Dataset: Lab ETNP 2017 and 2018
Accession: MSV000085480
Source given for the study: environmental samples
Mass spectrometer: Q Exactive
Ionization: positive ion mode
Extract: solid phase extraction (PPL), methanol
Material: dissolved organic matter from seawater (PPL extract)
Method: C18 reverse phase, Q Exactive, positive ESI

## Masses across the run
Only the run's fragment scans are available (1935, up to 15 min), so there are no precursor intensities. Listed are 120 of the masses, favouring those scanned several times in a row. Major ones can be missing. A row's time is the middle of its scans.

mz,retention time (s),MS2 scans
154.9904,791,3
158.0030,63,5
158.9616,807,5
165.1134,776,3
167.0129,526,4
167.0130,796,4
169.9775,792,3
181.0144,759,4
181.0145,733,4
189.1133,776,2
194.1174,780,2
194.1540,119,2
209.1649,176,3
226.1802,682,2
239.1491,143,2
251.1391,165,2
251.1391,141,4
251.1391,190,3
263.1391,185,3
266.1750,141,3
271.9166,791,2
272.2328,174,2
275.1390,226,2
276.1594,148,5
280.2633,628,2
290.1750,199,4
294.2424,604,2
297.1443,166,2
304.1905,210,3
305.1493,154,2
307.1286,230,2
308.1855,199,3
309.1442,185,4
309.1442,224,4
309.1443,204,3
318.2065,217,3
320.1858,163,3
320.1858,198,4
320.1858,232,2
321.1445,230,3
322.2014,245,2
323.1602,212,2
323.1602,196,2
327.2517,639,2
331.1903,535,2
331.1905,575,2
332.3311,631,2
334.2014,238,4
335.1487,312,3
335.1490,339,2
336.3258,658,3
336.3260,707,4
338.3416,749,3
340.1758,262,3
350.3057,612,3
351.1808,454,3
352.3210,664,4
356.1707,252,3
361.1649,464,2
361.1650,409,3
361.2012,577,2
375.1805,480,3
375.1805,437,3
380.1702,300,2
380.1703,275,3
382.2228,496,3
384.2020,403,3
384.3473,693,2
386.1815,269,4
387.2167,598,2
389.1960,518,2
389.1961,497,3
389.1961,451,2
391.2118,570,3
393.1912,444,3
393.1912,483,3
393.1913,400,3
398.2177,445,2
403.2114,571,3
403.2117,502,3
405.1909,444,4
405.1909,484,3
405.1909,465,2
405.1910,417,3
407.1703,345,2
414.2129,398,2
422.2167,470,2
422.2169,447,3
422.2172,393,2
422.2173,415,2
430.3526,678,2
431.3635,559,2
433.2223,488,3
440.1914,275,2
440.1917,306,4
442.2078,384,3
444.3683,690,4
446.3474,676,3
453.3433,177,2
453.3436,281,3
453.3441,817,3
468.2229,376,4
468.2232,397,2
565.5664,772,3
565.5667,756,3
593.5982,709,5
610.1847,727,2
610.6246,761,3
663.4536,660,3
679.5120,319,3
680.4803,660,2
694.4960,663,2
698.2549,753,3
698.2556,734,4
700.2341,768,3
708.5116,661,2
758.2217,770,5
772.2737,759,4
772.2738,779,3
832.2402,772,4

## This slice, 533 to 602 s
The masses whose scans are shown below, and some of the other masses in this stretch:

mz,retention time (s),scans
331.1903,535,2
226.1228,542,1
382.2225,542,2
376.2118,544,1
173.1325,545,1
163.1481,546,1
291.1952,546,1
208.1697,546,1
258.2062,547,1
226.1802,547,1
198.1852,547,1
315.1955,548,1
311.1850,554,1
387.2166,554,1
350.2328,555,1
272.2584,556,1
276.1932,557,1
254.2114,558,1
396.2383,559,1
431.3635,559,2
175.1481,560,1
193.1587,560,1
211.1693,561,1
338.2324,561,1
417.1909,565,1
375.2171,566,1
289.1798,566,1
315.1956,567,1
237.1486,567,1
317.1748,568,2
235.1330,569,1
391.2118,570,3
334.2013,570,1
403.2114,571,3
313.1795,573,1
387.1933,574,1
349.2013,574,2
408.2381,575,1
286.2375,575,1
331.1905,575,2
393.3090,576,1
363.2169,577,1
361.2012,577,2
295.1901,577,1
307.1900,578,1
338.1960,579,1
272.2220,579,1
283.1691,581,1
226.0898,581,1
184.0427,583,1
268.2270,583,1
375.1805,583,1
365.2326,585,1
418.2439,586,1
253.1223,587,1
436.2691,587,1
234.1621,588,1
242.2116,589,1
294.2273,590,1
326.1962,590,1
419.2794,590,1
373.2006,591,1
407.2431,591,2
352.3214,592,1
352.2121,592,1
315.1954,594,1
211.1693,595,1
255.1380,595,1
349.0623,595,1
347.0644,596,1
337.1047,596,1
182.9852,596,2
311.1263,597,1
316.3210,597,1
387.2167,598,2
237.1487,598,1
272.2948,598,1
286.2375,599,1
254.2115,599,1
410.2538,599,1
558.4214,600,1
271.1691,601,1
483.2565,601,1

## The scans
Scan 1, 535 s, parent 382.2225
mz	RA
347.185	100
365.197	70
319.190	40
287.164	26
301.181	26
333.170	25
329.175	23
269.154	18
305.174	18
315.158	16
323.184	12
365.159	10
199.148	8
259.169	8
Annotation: Fragment formulas: 365.197 C20H29O6+, 347.185 C20H27O5+, 319.190 C19H27O4+. C20H32NO6+; most likely C20H28O6 as [M+NH4]+. No structure assigned.

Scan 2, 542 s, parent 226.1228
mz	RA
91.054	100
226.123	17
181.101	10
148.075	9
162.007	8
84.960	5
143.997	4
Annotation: Assigned product ions: 181.101 C14H13+, 91.054 C7H7+. The ion is C15H16NO+.

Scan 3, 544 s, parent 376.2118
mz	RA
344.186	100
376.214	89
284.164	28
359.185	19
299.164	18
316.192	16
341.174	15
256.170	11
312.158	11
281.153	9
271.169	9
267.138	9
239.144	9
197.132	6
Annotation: The ion is C21H30NO5+.

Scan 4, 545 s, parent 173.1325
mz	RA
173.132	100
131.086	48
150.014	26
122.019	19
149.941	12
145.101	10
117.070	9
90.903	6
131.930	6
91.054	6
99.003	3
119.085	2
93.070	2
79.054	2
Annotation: The ion is C13H17+.
Chance of each structure for C13H18O [M+H-H2O]+: 8% 1,4,4-trimethyl-2,3-dihydronaphthalen-1-ol, CC1(C)CCC(C)(O)c2ccccc21 | 4% 2-(5,6,7,8-tetrahydronaphthalen-2-yl)propan-2-ol, CC(C)(O)c1ccc2c(c1)CCCC2 | 3% 2-(5,6,7,8-tetrahydronaphthalen-1-yl)propan-2-ol, CC(C)(O)c1cccc2c1CCCC2 | 85% other

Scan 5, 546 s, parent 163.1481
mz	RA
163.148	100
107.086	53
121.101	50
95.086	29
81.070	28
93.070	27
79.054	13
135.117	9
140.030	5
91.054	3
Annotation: Peaks explained: 121.101 C9H13+, 107.086 C8H11+, 95.086 C7H11+. The ion is C12H19+. May be an in-source fragment.

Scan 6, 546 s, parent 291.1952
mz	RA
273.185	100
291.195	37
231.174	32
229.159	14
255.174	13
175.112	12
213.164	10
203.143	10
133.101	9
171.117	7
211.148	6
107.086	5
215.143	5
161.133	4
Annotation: Fragments: 273.185 C18H25O2+, 255.174 C18H23O+, 231.174 C16H23O+, 229.159 C16H21O+. C18H27O3+; most likely C18H26O3 as [M+H]+. No structure assigned.

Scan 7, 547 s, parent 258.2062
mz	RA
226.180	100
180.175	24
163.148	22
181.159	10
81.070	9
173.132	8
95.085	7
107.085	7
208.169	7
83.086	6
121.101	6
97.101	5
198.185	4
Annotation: Fragments: 226.180 C13H24NO2+, 180.175 C12H22N+, 163.148 C12H19+. The ion is C14H28NO3+. Likely class: Fatty Acyls.

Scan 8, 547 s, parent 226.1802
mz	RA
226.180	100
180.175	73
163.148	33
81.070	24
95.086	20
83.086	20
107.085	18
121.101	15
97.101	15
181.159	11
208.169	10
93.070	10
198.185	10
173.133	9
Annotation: Assigned ions: 180.175 C12H22N+, 163.148 C12H19+, 81.070 C6H9+. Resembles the [M+H-H2O]+ spectrum of Brassylic acid (O=C(O)CCCCCCCCCCCC(=O)O, m/z 227.1642); the precursor differs by +HN -O. Ion formula C13H24NO2+. Most simply O replaced by NH (such as acid to amide), position undetermined. The formula is firmer than the structure.

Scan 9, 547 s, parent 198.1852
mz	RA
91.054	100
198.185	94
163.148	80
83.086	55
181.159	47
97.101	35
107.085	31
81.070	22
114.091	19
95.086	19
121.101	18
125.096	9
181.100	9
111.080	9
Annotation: Assigned ions: 181.159 C12H21O+, 163.148 C12H19+, 91.054 C7H7+, 83.086 C6H11+. The ion is C12H24NO+. Likely class: Fatty Acyls.

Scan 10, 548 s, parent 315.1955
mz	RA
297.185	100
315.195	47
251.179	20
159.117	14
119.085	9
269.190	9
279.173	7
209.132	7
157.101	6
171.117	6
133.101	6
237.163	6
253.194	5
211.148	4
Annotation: Assigned product ions: 297.185 C20H25O2+, 279.173 C20H23O+, 269.190 C19H25O+, 251.179 C19H23+, 159.117 C12H15+, 119.085 C9H11+. The ion is C20H27O3+.

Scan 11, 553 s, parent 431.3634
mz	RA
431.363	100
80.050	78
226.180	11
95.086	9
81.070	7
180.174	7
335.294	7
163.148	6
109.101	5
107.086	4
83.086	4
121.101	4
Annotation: Peaks explained: 226.180 C13H24NO2+, 95.086 C7H11+, 80.050 C5H6N+. The ion is C27H47N2O2+.

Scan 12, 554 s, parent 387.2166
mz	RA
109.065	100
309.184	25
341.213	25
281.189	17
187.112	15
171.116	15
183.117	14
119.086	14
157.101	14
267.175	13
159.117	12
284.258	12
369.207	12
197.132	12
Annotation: Peaks explained: 341.213 C22H29O3+, 309.184 C21H25O2+, 109.065 C7H9O+. The ion is C23H31O5+.

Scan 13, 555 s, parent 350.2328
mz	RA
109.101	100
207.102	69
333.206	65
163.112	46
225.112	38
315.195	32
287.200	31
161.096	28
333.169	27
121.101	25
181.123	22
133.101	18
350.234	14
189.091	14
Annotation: Assigned ions: 333.206 C20H29O4+, 207.102 C12H15O3+, 109.101 C8H13+. C20H32NO4+; most likely C20H28O4 as [M+NH4]+. No structure assigned.

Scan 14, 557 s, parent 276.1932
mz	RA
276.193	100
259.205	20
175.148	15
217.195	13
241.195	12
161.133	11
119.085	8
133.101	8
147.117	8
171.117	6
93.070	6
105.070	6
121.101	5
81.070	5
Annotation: The ion is C15H27NNaO2+. This ion alone may not settle the call.

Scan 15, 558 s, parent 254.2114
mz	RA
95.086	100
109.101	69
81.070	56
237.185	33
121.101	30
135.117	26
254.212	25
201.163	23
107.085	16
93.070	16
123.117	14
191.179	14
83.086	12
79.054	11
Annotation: Fragment formulas: 109.101 C8H13+, 95.086 C7H11+, 81.070 C6H9+. The ion is C15H28NO2+.

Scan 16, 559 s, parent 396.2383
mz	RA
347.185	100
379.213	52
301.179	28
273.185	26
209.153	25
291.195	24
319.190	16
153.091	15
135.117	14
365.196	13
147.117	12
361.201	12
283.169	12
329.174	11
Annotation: Fragment formulas: 379.213 C21H31O6+, 347.185 C20H27O5+, 301.179 C19H25O3+, 273.185 C18H25O2+. C21H34NO6+; most likely C21H30O6 as [M+NH4]+. No structure assigned.

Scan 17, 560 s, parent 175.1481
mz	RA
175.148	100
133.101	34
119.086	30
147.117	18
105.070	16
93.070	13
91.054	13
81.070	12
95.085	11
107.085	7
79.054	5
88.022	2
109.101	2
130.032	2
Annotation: Fragments: 147.117 C11H15+, 133.101 C10H13+, 119.086 C9H11+, 105.070 C8H9+, 93.070 C7H9+, 91.054 C7H7+. The ion is C13H19+. May be an in-source fragment.

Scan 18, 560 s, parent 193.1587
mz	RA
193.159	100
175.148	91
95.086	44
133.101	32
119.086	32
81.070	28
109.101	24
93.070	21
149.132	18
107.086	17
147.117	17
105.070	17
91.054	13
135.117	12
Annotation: Fragment formulas: 175.148 C13H19+, 133.101 C10H13+, 95.086 C7H11+. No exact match. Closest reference: FA 14:1 ([M+H-H2O]+ 209.1900), shifted by -16.0313 (-CH4). That gives C13H21O+. Treat the relationship as a lead only.

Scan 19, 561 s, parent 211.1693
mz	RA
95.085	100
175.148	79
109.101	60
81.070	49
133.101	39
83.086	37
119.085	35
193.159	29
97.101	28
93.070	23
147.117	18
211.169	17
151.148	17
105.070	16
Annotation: Mass differences fit H2O to 193.159, 2 H2O to 175.148, C2H4O2 to 151.148. Fragment formulas: 175.148 C13H19+, 109.101 C8H13+, 95.085 C7H11+, 81.070 C6H9+. Likely the lipid FA 13:1;O (C13H24O3, [M+H-H2O]+).

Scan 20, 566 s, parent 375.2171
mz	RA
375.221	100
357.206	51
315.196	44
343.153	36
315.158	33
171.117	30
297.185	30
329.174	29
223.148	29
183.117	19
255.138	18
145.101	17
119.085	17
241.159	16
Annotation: Mass differences fit H2O to 357.206, C2H4O2 to 315.196. Fragments with one fitting formula: 171.117 C13H15+, 145.101 C11H13+, 119.085 C9H11+.

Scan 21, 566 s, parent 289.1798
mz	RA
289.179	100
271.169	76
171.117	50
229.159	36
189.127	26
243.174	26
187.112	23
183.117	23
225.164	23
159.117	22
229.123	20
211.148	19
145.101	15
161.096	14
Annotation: The ion is C18H25O3+.

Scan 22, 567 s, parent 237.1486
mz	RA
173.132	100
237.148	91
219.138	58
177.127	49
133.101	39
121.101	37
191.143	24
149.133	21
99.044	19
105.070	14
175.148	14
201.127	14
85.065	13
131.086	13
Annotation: Fragment formulas: 219.138 C14H19O2+, 177.127 C12H17O+, 173.132 C13H17+. C14H21O3+; most likely C14H20O3 as [M+H]+. No structure assigned.

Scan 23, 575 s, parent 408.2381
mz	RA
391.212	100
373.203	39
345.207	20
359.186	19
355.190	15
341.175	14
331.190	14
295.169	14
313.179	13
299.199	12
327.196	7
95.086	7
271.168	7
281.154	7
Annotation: Mass differences fit NH3 to 391.212. Assigned ions: 391.212 C22H31O6+, 373.203 C22H29O5+, 359.186 C21H27O5+, 345.207 C21H29O4+. Tentatively COc1c(C(C)C)c(O)c(O)c2c1C(OC)C1OC(=O)C23CCCC(C)(C)C13 or a related isomer (C22H30O6, [M+NH4]+).

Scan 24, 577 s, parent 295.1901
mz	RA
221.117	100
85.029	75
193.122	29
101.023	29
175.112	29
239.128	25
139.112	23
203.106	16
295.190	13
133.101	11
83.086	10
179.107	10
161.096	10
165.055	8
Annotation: Mass differences fit C4H8 to 239.128. Peaks explained: 239.128 C13H19O4+, 221.117 C13H17O3+, 193.122 C12H17O2+, 175.112 C12H15O+, 101.023 C4H5O3+, 85.029 C4H5O2+. C17H27O4+; most likely C17H26O4 as [M+H]+. No structure assigned.

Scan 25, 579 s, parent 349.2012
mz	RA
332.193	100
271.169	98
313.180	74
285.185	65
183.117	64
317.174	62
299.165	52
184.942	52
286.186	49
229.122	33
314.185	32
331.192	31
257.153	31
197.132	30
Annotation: Mass differences fit H2O to 331.192, CH4O to 317.174, 2 H2O to 313.180, CH2O2 + H2O to 285.185. Assigned ions: 317.174 C19H25O4+, 313.180 C20H25O3+, 299.165 C19H23O3+, 285.185 C19H25O2+, 271.169 C18H23O2+, 183.117 C14H15+. C20H29O5+; most likely C20H28O5 as [M+H]+. No structure assigned.

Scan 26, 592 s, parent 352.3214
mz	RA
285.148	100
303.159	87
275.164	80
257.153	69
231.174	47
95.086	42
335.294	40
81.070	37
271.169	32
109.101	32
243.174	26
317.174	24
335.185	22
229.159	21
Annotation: Mass differences fit NH3 to 335.294. Assigned ions: 335.294 C22H39O2+, 109.101 C8H13+, 95.086 C7H11+, 81.070 C6H9+. C22H42NO2+; most likely C22H38O2 as [M+NH4]+. No structure assigned. Some main peaks are unassigned, so the spectrum may be mixed.

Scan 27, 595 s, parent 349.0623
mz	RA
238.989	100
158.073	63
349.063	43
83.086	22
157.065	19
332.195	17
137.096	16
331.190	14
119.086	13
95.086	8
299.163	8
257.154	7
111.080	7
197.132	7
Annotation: Fragments with one fitting formula: 137.096 C9H13O+, 119.086 C9H11+, 111.080 C7H11O+, 95.086 C7H11+, 83.086 C6H11+. Candidate ion formulas, none certain: C21H14ClO3+ 0.17.

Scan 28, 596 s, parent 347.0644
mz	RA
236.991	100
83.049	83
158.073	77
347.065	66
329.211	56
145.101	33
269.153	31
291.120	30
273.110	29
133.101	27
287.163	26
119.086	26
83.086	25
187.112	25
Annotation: Fragments with one fitting formula: 145.101 C11H13+, 133.101 C10H13+, 119.086 C9H11+, 83.086 C6H11+, 83.049 C5H7O+. Candidate ion formulas, none certain: C18H20BrO2+ 0.40; C12H16N2O8P+ 0.13.

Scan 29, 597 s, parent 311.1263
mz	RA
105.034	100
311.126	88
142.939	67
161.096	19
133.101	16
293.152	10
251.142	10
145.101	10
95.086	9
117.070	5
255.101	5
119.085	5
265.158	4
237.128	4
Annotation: Fragments with one fitting formula: 145.101 C11H13+, 133.101 C10H13+, 117.070 C9H9+, 95.086 C7H11+.

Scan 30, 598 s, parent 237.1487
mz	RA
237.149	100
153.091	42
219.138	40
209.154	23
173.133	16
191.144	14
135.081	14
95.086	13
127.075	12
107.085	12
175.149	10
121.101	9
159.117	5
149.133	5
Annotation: Fragments: 219.138 C14H19O2+, 209.154 C13H21O2+, 173.133 C13H17+, 153.091 C9H13O2+. The ion is C14H21O3+.

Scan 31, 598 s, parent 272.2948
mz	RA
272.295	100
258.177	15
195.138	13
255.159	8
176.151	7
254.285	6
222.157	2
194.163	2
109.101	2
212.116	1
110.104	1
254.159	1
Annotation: Mass differences fit H2O to 254.285.

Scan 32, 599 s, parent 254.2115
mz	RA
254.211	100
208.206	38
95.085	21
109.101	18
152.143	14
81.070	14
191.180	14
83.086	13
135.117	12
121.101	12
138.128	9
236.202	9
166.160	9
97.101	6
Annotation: Assigned product ions: 208.206 C14H26N+, 95.085 C7H11+. The ion is C15H28NO2+.

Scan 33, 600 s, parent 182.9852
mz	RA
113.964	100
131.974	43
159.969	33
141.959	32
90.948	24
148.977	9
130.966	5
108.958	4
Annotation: Reads as iron adduct ion (FeC5H7N2O2+).

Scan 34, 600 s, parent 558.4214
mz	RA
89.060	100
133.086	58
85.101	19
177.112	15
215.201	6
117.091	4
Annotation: [M+NH4]+ of C27H56O10; best candidate, uncertain: CCCCCCCCCOCCOCCOCCOCCOCCOCCOCCOCCOCCO. Likely class: Organooxygen compounds.
Chance of each structure for C27H56O10 [M+NH4]+: 69% CCCCCCCCCOCCOCCOCCOCCOCCOCCOCCOCCOCCO | 31% other

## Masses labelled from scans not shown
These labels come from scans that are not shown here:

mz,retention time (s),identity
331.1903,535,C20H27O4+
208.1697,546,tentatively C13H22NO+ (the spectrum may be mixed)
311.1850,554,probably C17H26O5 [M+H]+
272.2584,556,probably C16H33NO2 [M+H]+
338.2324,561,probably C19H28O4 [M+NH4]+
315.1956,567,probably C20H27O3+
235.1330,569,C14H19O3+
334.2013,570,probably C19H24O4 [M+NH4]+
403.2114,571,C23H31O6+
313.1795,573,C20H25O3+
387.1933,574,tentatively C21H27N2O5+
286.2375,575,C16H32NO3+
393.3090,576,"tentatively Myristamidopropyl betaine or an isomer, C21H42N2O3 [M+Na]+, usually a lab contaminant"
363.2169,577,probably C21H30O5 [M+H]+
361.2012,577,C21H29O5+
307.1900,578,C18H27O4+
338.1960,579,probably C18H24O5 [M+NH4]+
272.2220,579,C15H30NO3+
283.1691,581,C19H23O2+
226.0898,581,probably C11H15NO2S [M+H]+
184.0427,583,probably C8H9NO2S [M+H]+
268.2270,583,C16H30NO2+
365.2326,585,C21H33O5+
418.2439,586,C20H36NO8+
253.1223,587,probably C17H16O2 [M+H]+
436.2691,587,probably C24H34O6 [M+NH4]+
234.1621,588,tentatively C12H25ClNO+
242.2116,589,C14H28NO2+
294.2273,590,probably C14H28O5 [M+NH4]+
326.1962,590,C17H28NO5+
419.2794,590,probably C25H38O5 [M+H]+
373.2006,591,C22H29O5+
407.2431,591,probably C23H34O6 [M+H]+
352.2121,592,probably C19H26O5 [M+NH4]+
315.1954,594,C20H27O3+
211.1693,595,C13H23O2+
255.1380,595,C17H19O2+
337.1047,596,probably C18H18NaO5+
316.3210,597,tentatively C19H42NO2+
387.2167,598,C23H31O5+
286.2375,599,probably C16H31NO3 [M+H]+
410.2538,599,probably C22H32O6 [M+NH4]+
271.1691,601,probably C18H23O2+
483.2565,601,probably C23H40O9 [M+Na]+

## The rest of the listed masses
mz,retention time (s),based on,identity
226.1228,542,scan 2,C15H16NO+
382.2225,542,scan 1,probably C20H28O6 [M+NH4]+
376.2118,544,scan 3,C21H30NO5+
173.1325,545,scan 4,C13H17+
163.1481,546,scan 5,C12H19+
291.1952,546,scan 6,probably C18H26O3 [M+H]+
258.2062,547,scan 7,C14H28NO3+
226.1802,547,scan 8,C13H24NO2+
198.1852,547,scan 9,C12H24NO+
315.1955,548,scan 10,C20H27O3+
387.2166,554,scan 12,C23H31O5+
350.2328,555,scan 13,probably C20H28O4 [M+NH4]+
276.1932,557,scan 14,probably C15H27NNaO2+
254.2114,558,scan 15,C15H28NO2+
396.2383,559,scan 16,probably C21H30O6 [M+NH4]+
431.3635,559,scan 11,C27H47N2O2+
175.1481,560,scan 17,C13H19+
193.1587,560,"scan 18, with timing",probably [M+H-2H2O]+ of the molecule that gives 211.1693 (likely FA 13:1;O)
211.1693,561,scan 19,"likely FA 13:1;O, C13H24O3 [M+H-H2O]+"
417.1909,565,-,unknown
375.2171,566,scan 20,unknown
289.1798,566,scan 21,C18H25O3+
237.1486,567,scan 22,probably C14H20O3 [M+H]+
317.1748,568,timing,probably [M+H]+ of the molecule that gives 334.2013 (C19H24O4)
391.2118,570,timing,probably [M+H]+ of the molecule that gives 408.2381 (C22H30O6)
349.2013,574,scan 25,probably C20H28O5 [M+H]+
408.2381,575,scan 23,"tentatively COc1c(C(C)C)c(O)c(O)c2c1C(OC)C1OC(=O)C23CCCC(C)(C)C13 or an isomer, C22H30O6 [M+NH4]+"
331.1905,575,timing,probably [M+H-H2O]+ of the molecule that gives 349.2013 (C20H28O5)
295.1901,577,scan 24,probably C17H26O4 [M+H]+
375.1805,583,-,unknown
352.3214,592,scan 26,probably C22H38O2 [M+NH4]+ (the spectrum may be mixed)
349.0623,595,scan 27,unknown
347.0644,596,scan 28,unknown
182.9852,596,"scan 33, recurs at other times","probably an iron adduct ion (perhaps background, or a peak's tail)"
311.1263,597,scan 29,unknown
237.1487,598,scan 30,C14H21O3+
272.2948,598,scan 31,unknown
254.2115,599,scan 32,C15H28NO2+
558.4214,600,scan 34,"tentatively CCCCCCCCCOCCOCCOCCOCCOCCOCCOCCOCCOCCO, C27H56O10 [M+NH4]+, usually a lab contaminant"

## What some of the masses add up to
- At 561 s, 2 masses probably come from one molecule, likely FA 13:1;O (C13H24O3): 211.1693 [M+H-H2O]+ and 193.1587 [M+H-2H2O]+.
- At 570 s, 2 masses probably come from one molecule, C19H24O4: 334.2013 [M+NH4]+ and 317.1748 [M+H]+.
- At 574 s, 2 masses probably come from one molecule, C20H28O5: 349.2013 [M+H]+ and 331.1905 [M+H-H2O]+.
- At 575 s, 2 masses probably come from one molecule, tentatively COc1c(C(C)C)c(O)c(O)c2c1C(OC)C1OC(=O)C23CCCC(C)(C)C13 or an isomer (C22H30O6): 408.2381 [M+NH4]+ and 391.2118 [M+H]+.